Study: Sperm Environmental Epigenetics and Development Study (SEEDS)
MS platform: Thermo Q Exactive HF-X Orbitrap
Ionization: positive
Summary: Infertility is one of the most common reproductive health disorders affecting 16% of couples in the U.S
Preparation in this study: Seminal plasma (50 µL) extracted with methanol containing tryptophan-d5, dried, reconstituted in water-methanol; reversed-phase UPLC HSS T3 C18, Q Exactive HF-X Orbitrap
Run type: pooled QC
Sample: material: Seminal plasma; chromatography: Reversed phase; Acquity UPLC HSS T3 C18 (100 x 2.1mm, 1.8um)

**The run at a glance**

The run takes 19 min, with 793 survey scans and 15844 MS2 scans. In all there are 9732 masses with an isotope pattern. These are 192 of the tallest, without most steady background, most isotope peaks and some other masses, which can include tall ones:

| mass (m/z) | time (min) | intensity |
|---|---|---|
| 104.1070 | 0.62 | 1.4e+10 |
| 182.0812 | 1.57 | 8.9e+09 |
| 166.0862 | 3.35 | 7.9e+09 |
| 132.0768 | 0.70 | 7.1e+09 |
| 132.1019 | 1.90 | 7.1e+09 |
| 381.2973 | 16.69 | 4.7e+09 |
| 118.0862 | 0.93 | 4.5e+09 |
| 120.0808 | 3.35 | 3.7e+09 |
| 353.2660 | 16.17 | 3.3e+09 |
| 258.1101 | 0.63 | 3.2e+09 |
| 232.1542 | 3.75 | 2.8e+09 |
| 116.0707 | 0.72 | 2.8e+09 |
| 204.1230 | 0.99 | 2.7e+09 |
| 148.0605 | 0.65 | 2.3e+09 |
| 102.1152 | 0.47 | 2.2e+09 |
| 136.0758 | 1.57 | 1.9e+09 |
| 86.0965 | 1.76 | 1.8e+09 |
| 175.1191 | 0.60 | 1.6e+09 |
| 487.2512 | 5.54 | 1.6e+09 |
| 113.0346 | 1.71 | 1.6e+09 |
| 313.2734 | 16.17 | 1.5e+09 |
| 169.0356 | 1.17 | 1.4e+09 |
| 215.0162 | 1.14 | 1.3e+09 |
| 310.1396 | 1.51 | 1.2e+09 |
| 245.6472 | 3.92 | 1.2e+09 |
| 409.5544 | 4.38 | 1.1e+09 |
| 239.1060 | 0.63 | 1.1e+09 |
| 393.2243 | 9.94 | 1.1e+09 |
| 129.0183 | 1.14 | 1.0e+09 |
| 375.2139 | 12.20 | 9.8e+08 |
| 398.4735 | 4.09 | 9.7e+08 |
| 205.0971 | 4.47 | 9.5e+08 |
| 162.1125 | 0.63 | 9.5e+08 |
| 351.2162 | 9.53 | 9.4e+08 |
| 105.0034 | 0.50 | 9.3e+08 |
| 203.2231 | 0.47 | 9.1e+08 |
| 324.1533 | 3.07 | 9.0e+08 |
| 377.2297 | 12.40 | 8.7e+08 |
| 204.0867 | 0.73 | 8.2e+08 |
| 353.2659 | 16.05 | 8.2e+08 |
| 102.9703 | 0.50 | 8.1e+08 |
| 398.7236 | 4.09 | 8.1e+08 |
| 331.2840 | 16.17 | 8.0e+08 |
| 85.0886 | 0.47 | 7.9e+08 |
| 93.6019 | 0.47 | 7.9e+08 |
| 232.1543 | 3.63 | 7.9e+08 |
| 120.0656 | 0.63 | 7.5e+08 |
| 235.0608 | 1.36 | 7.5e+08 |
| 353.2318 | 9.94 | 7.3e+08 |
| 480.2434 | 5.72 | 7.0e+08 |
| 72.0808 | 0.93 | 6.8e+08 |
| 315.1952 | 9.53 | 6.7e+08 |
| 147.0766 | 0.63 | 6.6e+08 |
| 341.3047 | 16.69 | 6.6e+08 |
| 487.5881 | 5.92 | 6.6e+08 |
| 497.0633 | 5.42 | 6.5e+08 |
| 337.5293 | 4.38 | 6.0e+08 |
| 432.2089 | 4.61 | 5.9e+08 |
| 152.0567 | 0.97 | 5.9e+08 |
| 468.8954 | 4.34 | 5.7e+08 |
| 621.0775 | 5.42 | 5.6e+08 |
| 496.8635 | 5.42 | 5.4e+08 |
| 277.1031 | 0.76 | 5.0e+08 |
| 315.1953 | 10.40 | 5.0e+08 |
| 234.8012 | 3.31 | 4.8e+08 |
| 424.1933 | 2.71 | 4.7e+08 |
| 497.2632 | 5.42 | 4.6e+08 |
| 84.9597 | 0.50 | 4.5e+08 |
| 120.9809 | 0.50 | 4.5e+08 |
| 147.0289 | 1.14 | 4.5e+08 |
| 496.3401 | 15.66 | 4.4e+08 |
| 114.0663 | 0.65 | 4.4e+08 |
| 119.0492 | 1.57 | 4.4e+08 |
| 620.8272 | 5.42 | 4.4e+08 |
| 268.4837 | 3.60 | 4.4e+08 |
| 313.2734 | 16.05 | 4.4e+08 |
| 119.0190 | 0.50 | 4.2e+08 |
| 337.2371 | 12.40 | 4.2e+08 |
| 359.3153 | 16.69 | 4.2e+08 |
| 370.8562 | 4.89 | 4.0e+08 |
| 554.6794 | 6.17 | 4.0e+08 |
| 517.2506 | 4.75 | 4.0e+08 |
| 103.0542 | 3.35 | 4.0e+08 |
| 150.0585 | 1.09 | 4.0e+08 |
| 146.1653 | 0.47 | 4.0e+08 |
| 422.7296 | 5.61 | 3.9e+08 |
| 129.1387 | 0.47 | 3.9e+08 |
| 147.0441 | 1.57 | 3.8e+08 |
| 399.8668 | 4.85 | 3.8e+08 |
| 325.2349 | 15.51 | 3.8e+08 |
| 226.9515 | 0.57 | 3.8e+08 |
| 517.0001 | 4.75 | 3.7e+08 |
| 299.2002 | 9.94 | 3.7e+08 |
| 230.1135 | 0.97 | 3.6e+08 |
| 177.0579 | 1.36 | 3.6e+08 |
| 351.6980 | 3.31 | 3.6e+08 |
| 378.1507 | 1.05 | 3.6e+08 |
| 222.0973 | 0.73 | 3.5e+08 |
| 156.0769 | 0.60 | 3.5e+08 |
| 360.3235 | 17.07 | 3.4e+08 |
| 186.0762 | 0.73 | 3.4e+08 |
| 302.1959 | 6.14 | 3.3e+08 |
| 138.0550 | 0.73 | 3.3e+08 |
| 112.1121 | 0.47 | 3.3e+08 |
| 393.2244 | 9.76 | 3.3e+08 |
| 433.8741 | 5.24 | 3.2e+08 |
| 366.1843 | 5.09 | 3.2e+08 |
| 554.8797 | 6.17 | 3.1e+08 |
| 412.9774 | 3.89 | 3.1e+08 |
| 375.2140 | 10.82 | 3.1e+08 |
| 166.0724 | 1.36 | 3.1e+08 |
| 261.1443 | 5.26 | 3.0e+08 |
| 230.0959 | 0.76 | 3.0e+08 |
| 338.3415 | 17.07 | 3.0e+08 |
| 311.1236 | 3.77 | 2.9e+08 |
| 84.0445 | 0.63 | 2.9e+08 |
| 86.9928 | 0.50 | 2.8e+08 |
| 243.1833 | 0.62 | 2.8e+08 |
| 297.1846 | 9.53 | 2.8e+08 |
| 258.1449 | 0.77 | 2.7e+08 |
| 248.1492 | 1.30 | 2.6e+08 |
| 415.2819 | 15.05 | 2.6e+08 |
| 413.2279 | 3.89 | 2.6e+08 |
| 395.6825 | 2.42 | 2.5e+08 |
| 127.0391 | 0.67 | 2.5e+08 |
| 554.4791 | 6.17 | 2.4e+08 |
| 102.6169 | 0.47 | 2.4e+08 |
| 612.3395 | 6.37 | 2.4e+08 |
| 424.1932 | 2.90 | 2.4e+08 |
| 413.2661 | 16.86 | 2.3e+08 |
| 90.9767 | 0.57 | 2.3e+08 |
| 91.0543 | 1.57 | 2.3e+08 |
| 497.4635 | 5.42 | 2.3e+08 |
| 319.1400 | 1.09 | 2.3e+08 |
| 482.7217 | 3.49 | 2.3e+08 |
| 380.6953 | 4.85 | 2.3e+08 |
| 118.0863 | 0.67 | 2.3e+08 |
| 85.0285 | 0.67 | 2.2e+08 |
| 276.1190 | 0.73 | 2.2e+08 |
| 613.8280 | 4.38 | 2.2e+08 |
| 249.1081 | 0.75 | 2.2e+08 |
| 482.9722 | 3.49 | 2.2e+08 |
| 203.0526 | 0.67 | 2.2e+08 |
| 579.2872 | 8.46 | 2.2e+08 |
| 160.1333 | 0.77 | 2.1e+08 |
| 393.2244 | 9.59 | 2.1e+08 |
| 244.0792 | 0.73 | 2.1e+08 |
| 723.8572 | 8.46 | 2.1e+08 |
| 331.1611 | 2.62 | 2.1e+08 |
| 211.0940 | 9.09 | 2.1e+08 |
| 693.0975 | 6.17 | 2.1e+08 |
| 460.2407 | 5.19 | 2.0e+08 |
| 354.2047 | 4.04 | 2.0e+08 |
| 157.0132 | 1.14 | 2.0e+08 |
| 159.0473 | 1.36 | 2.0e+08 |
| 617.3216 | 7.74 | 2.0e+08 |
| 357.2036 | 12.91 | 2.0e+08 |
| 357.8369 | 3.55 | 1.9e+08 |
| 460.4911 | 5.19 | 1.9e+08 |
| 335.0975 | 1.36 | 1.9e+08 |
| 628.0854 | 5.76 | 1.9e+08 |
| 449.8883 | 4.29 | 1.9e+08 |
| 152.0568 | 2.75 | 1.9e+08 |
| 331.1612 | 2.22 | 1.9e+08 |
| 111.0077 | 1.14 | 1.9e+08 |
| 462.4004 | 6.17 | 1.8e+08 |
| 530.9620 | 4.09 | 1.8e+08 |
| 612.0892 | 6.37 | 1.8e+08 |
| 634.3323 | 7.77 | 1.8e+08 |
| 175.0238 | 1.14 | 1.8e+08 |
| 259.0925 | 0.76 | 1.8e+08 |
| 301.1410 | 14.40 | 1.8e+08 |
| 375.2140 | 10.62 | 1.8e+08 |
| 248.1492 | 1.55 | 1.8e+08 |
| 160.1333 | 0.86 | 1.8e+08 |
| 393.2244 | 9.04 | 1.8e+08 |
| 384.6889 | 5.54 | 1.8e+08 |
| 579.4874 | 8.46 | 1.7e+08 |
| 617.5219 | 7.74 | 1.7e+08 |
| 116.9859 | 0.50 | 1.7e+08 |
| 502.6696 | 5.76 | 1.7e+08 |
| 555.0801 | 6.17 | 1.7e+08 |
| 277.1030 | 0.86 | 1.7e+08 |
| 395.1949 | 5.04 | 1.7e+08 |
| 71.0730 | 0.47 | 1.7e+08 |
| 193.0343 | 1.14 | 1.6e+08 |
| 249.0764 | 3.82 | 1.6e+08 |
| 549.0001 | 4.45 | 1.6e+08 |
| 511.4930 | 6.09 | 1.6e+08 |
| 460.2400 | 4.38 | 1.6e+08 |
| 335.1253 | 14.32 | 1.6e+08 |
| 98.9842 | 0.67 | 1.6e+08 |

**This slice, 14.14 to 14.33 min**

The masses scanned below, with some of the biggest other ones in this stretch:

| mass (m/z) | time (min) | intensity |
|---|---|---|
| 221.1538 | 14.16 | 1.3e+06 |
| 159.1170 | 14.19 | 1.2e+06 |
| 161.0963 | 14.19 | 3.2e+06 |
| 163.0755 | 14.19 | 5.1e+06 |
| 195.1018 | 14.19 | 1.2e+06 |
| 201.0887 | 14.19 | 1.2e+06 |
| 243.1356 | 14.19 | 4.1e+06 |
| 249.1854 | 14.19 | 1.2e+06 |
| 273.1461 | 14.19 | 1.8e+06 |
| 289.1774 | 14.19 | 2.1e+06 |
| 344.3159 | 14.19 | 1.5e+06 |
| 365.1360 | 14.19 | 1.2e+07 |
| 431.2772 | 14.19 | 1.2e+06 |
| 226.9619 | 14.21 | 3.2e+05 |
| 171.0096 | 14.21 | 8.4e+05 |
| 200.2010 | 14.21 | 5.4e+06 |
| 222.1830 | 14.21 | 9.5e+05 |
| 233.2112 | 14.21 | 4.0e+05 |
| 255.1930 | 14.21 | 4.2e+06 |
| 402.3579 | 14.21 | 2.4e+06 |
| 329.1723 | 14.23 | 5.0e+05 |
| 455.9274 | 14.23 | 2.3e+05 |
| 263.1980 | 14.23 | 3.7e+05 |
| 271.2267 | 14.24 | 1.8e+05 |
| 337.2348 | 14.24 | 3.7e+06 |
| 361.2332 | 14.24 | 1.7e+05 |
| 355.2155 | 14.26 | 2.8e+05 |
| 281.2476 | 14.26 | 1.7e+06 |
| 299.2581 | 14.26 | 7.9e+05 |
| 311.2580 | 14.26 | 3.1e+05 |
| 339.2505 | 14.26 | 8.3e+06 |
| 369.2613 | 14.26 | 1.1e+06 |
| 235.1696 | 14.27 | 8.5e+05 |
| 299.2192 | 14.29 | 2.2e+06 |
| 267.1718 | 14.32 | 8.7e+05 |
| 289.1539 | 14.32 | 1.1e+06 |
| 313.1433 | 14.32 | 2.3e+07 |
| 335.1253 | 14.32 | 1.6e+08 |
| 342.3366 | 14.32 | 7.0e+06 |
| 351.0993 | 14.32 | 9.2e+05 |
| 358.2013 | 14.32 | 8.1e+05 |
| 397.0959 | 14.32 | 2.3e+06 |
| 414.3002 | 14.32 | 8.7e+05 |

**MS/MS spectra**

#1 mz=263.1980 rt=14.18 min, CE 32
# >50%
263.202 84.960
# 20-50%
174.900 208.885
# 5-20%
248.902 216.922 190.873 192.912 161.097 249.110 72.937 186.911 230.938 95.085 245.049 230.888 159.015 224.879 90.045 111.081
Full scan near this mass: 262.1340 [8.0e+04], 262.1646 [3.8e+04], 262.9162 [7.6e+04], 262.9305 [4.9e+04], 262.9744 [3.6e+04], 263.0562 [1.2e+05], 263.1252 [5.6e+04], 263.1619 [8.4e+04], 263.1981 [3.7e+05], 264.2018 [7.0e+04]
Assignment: Reads as inorganic or metal-containing ion. Estimated probability 0.80. The spectrum may be mixed.

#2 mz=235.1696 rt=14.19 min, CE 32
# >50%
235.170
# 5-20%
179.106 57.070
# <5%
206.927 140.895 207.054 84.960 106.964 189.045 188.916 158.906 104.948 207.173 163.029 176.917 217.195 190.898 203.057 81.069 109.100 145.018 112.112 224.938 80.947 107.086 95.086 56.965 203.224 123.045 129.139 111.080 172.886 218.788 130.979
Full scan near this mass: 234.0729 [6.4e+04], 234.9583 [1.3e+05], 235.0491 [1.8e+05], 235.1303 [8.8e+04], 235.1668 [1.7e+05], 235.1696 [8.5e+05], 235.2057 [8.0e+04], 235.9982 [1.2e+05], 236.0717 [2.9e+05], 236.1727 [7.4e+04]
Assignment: C15H23O2+; most likely C15H22O2 as [M+H]+. No structure assigned. Estimated probability 0.79. The spectrum may be mixed.
Assigned peaks:
57.070 C4H9+
81.069 C6H9+
95.086 C7H11+
107.086 C8H11+
109.100 C8H13+
111.080 C7H11O+
123.045 C7H7O2+
179.106 C11H15O2+ loss of C4H8
235.170 precursor
Candidates for C15H22O2 [M+H]+, with the chance of each:
24% Petasol, C=C(C)C1CC2(C)C(=CC1=O)CCC(O)C2C
9% 3,5-Ditert-butyl-4-hydroxybenzaldehyde, CC(C)(C)c1cc(C=O)cc(C(C)(C)C)c1O
67% something else

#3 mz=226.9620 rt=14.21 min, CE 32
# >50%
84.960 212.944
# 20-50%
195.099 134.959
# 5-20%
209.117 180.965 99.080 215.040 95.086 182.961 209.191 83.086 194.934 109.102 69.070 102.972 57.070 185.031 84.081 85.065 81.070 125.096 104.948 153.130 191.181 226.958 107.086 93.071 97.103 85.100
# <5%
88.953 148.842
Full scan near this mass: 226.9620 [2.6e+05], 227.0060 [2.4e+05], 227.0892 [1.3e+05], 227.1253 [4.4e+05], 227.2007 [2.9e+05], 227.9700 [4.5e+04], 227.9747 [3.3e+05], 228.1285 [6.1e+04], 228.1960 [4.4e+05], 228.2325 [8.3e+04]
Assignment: No confident match or formula. The spectrum may be mixed.

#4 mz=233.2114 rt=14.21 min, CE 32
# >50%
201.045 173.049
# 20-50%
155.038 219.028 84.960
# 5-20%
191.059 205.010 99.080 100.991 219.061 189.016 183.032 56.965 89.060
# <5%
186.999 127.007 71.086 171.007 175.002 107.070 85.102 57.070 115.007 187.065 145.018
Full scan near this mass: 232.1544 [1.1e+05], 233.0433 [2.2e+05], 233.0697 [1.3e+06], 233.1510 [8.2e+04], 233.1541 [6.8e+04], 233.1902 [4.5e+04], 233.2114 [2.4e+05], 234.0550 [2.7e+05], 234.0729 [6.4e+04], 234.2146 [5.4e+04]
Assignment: Tentative composition C13H29O3+. This spectrum alone may not be enough to confirm it. Some main peaks are unassigned, so the spectrum may be mixed. The spectrum may be mixed.

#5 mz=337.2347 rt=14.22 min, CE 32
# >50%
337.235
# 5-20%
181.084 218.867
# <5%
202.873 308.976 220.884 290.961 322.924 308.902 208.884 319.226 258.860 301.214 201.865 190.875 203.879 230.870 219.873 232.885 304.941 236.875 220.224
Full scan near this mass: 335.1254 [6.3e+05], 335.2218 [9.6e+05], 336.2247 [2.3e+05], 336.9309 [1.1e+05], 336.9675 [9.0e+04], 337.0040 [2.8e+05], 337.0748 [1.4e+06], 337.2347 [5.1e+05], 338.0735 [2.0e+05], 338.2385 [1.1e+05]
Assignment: Composition C18H34NaO4+; not identified further. Another ion of the same compound would help confirm this. The spectrum may be mixed.

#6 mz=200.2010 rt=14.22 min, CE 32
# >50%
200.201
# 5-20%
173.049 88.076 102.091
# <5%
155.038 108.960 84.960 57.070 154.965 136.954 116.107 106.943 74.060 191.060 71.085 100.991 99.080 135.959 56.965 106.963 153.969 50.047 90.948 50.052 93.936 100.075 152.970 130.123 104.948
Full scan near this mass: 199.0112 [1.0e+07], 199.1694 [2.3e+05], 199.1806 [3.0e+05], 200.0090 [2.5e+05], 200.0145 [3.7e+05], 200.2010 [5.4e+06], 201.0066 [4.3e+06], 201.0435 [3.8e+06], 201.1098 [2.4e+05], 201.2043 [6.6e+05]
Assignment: C12H26NO+; most likely C12H25NO as [M+H]+. No structure assigned.

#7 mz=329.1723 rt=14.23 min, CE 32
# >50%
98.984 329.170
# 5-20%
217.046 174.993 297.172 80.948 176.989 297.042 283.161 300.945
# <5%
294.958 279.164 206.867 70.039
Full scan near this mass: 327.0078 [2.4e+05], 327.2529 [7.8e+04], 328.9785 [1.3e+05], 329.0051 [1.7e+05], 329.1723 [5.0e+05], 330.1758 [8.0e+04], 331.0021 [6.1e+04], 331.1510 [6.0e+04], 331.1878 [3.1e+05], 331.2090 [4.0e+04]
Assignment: Formula candidates: C13H30O7P+, score 0.23.

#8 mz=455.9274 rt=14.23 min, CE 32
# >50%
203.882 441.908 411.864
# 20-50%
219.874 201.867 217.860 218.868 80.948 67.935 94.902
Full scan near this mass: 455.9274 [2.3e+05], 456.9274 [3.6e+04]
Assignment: Reads as inorganic or metal-containing ion. Estimated probability 0.80.

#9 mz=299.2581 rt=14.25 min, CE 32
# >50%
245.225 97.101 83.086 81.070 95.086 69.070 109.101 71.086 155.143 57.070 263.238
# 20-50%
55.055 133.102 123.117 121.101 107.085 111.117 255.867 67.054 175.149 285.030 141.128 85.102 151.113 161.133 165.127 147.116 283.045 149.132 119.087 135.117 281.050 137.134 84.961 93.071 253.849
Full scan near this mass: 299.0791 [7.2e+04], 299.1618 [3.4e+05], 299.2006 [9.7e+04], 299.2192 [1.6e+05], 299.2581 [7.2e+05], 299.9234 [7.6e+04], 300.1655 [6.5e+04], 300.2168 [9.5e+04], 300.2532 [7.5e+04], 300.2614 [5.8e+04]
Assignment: Composition C18H35O3+; not identified further. Estimated probability 1.00. The spectrum may be mixed.
Assigned peaks:
55.055 C4H7+
57.070 C4H9+
67.054 C5H7+
69.070 C5H9+
71.086 C5H11+
81.070 C6H9+
83.086 C6H11+
85.102 C6H13+
93.071 C7H9+
95.086 C7H11+
97.101 C7H13+
107.085 C8H11+
109.101 C8H13+
111.117 C8H15+
119.087 C9H11+
121.101 C9H13+
123.117 C9H15+
133.102 C10H13+
135.117 C10H15+
141.128 C9H17O+
149.132 C11H17+
151.113 C10H15O+
155.143 C10H19O+
161.133 C12H17+

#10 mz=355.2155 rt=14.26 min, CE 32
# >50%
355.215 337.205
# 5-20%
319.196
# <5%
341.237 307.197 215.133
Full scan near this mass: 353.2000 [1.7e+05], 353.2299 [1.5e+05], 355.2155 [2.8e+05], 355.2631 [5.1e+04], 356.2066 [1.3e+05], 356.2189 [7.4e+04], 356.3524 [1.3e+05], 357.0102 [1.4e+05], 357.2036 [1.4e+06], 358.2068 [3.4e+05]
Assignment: Mass differences fit H2O to 337.205, 2 H2O to 319.196. Formula candidates: C19H32ClN2O2+, score 0.85. The first would be C19H31ClN2O2 as [M+H]+.

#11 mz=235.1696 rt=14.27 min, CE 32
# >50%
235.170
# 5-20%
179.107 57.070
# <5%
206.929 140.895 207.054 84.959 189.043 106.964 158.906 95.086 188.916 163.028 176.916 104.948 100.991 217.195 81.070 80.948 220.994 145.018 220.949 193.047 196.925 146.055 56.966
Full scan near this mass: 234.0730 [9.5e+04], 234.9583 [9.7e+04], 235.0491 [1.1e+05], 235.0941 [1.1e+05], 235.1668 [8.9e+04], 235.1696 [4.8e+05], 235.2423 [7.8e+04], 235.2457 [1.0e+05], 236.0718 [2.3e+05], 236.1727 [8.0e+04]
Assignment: Tentative composition C15H23O2+. Estimated probability 0.86. The spectrum may be mixed.
Assigned peaks:
57.070 C4H9+
81.070 C6H9+
95.086 C7H11+
179.107 C11H15O2+ loss of C4H8
235.170 precursor
Candidates for C15H22O2 [M+H]+, with the chance of each:
21% 3,5-Ditert-butyl-4-hydroxybenzaldehyde, CC(C)(C)c1cc(C=O)cc(C(C)(C)C)c1O
5% 3,5-Di-tert-butylsalicylaldehyde, CC(C)(C)c1cc(C=O)c(O)c(C(C)(C)C)c1
74% something else

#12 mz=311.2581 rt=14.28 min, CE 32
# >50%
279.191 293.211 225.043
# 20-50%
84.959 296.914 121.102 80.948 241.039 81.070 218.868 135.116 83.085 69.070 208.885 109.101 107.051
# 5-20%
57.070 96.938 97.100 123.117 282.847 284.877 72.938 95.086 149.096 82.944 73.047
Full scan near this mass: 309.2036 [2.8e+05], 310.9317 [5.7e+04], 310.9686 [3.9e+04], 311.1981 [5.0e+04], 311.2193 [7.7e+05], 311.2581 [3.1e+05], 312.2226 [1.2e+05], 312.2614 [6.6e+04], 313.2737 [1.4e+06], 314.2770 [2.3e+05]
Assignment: Composition C19H35O3+; not identified further. The spectrum may be mixed.

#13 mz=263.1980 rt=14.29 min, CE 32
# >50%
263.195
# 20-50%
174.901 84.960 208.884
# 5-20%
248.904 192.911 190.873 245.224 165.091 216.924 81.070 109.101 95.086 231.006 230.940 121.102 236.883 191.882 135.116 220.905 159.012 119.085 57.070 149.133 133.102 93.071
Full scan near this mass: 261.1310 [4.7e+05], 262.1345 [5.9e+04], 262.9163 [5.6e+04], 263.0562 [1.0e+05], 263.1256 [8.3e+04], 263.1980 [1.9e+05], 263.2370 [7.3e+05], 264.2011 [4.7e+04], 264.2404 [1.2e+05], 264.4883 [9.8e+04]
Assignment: Reads as inorganic or metal-containing ion. A better scan would help confirm this. Estimated probability 0.78. The spectrum may be mixed.

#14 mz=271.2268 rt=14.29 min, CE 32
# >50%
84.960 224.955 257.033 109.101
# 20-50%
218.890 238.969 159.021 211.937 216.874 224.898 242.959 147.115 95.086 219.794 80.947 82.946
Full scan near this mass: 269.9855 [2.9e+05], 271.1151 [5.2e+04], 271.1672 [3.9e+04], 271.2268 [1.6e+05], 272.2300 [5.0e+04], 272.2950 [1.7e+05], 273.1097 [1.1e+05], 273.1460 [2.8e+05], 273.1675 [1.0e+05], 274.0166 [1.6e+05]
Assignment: Tentative composition C16H31O3+. This spectrum alone may not be enough to confirm it. Some main peaks are unassigned, so the spectrum may be mixed.

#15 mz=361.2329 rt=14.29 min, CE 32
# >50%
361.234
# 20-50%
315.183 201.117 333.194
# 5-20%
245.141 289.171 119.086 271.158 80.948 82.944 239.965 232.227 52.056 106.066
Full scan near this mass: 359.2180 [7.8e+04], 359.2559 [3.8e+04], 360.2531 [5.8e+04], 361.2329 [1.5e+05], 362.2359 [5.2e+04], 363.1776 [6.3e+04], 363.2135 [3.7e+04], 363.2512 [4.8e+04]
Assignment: Fragments with one fitting formula: 119.086 C9H11+, 106.066 C7H8N+.

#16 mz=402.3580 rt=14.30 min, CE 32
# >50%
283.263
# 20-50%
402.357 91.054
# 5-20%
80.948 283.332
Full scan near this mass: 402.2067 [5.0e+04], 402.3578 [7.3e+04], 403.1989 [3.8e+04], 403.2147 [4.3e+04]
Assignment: Composition C23H48NO4+; not identified further. A better scan would help confirm this. Estimated probability 0.95.
Assigned peaks:
91.054 C7H7+
283.263 C18H35O2+
402.357 precursor
Candidates, with the chance of each:
36% 2-hexadecanoyloxyethyl-bis(2-hydroxyethyl)-methylazanium, CCCCCCCCCCCCCCCC(=O)OCC[N+](C)(CCO)CCO as [M]+
4% 2-(2-prop-2-enoxyethoxy)ethyl hexadecanoate, C=CCOCCOCCOC(=O)CCCCCCCCCCCCCCC as [M+NH4]+
4% 2-[2-[2-(methylamino)ethoxy]ethoxy]ethyl hexadecanoate, CCCCCCCCCCCCCCCC(=O)OCCOCCOCCNC as [M+H]+
56% something else

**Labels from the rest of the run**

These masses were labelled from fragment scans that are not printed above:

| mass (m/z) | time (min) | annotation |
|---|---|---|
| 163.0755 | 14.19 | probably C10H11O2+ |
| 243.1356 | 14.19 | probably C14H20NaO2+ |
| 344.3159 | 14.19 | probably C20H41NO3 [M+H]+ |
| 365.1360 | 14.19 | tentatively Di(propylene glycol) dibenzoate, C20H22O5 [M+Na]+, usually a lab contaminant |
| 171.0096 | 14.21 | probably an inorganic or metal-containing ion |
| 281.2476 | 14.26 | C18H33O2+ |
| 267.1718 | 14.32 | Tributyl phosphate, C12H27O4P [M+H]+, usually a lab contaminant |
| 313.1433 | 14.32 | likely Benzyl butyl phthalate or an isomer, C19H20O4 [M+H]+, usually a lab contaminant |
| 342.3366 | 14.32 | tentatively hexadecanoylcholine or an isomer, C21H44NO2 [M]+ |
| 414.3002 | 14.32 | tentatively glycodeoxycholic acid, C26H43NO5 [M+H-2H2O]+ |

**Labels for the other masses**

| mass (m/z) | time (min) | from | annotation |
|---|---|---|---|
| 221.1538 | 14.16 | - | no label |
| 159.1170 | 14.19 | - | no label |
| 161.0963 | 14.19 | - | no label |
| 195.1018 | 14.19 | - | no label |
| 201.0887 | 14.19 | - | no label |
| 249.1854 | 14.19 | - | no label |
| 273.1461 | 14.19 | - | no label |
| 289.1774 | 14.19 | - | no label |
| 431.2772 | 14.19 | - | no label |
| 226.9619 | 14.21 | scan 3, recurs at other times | no label (perhaps background, or a peak's tail) |
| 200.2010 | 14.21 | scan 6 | probably C12H25NO [M+H]+ |
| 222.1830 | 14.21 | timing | probably [M+Na]+ of the molecule that gives 200.2010 (C12H25NO) |
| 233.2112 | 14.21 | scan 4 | tentatively C13H29O3+ (the spectrum may be mixed) |
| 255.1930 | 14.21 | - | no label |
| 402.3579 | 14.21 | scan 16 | probably C23H48NO4+ |
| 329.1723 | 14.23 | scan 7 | no label |
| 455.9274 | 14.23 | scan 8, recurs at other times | probably an inorganic or metal-containing ion (perhaps background, or a peak's tail) |
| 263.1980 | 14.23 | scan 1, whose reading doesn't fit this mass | no label |
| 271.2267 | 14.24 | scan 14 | tentatively C16H31O3+ (the spectrum may be mixed) |
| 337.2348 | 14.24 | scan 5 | probably C18H34NaO4+ (the spectrum may be mixed) |
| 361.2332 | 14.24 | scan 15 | no label |
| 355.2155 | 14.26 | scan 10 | no label |
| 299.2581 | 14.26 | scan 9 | C18H35O3+ (the spectrum may be mixed) |
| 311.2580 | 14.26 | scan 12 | probably C19H35O3+ (the spectrum may be mixed) |
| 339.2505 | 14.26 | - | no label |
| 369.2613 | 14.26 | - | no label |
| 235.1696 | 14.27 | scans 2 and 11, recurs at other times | probably C15H22O2 [M+H]+ (the spectrum may be mixed) (perhaps background, or a peak's tail) |
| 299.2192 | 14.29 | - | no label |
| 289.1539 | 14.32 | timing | probably [M+Na]+ of the molecule that gives 267.1718 (Tributyl phosphate), usually a lab contaminant |
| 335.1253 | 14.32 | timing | probably [M+Na]+ of the molecule that gives 313.1433 (likely Benzyl butyl phthalate or an isomer), usually a lab contaminant |
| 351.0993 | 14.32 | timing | probably [M+K]+ of the molecule that gives 313.1433 (likely Benzyl butyl phthalate or an isomer), usually a lab contaminant |
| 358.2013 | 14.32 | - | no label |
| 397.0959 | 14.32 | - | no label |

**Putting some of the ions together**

- At 14.21 min, 2 masses probably come from one molecule, C12H25NO: 200.2010 [M+H]+ and 222.1830 [M+Na]+.
- At 14.32 min, 3 masses probably come from one molecule, likely Benzyl butyl phthalate or an isomer (C19H20O4), usually a lab contaminant: 313.1433 [M+H]+, 335.1253 [M+Na]+ and 351.0993 [M+K]+.
- At 14.32 min, 2 masses probably come from one molecule, Tributyl phosphate (C12H27O4P), usually a lab contaminant: 267.1718 [M+H]+ and 289.1539 [M+Na]+.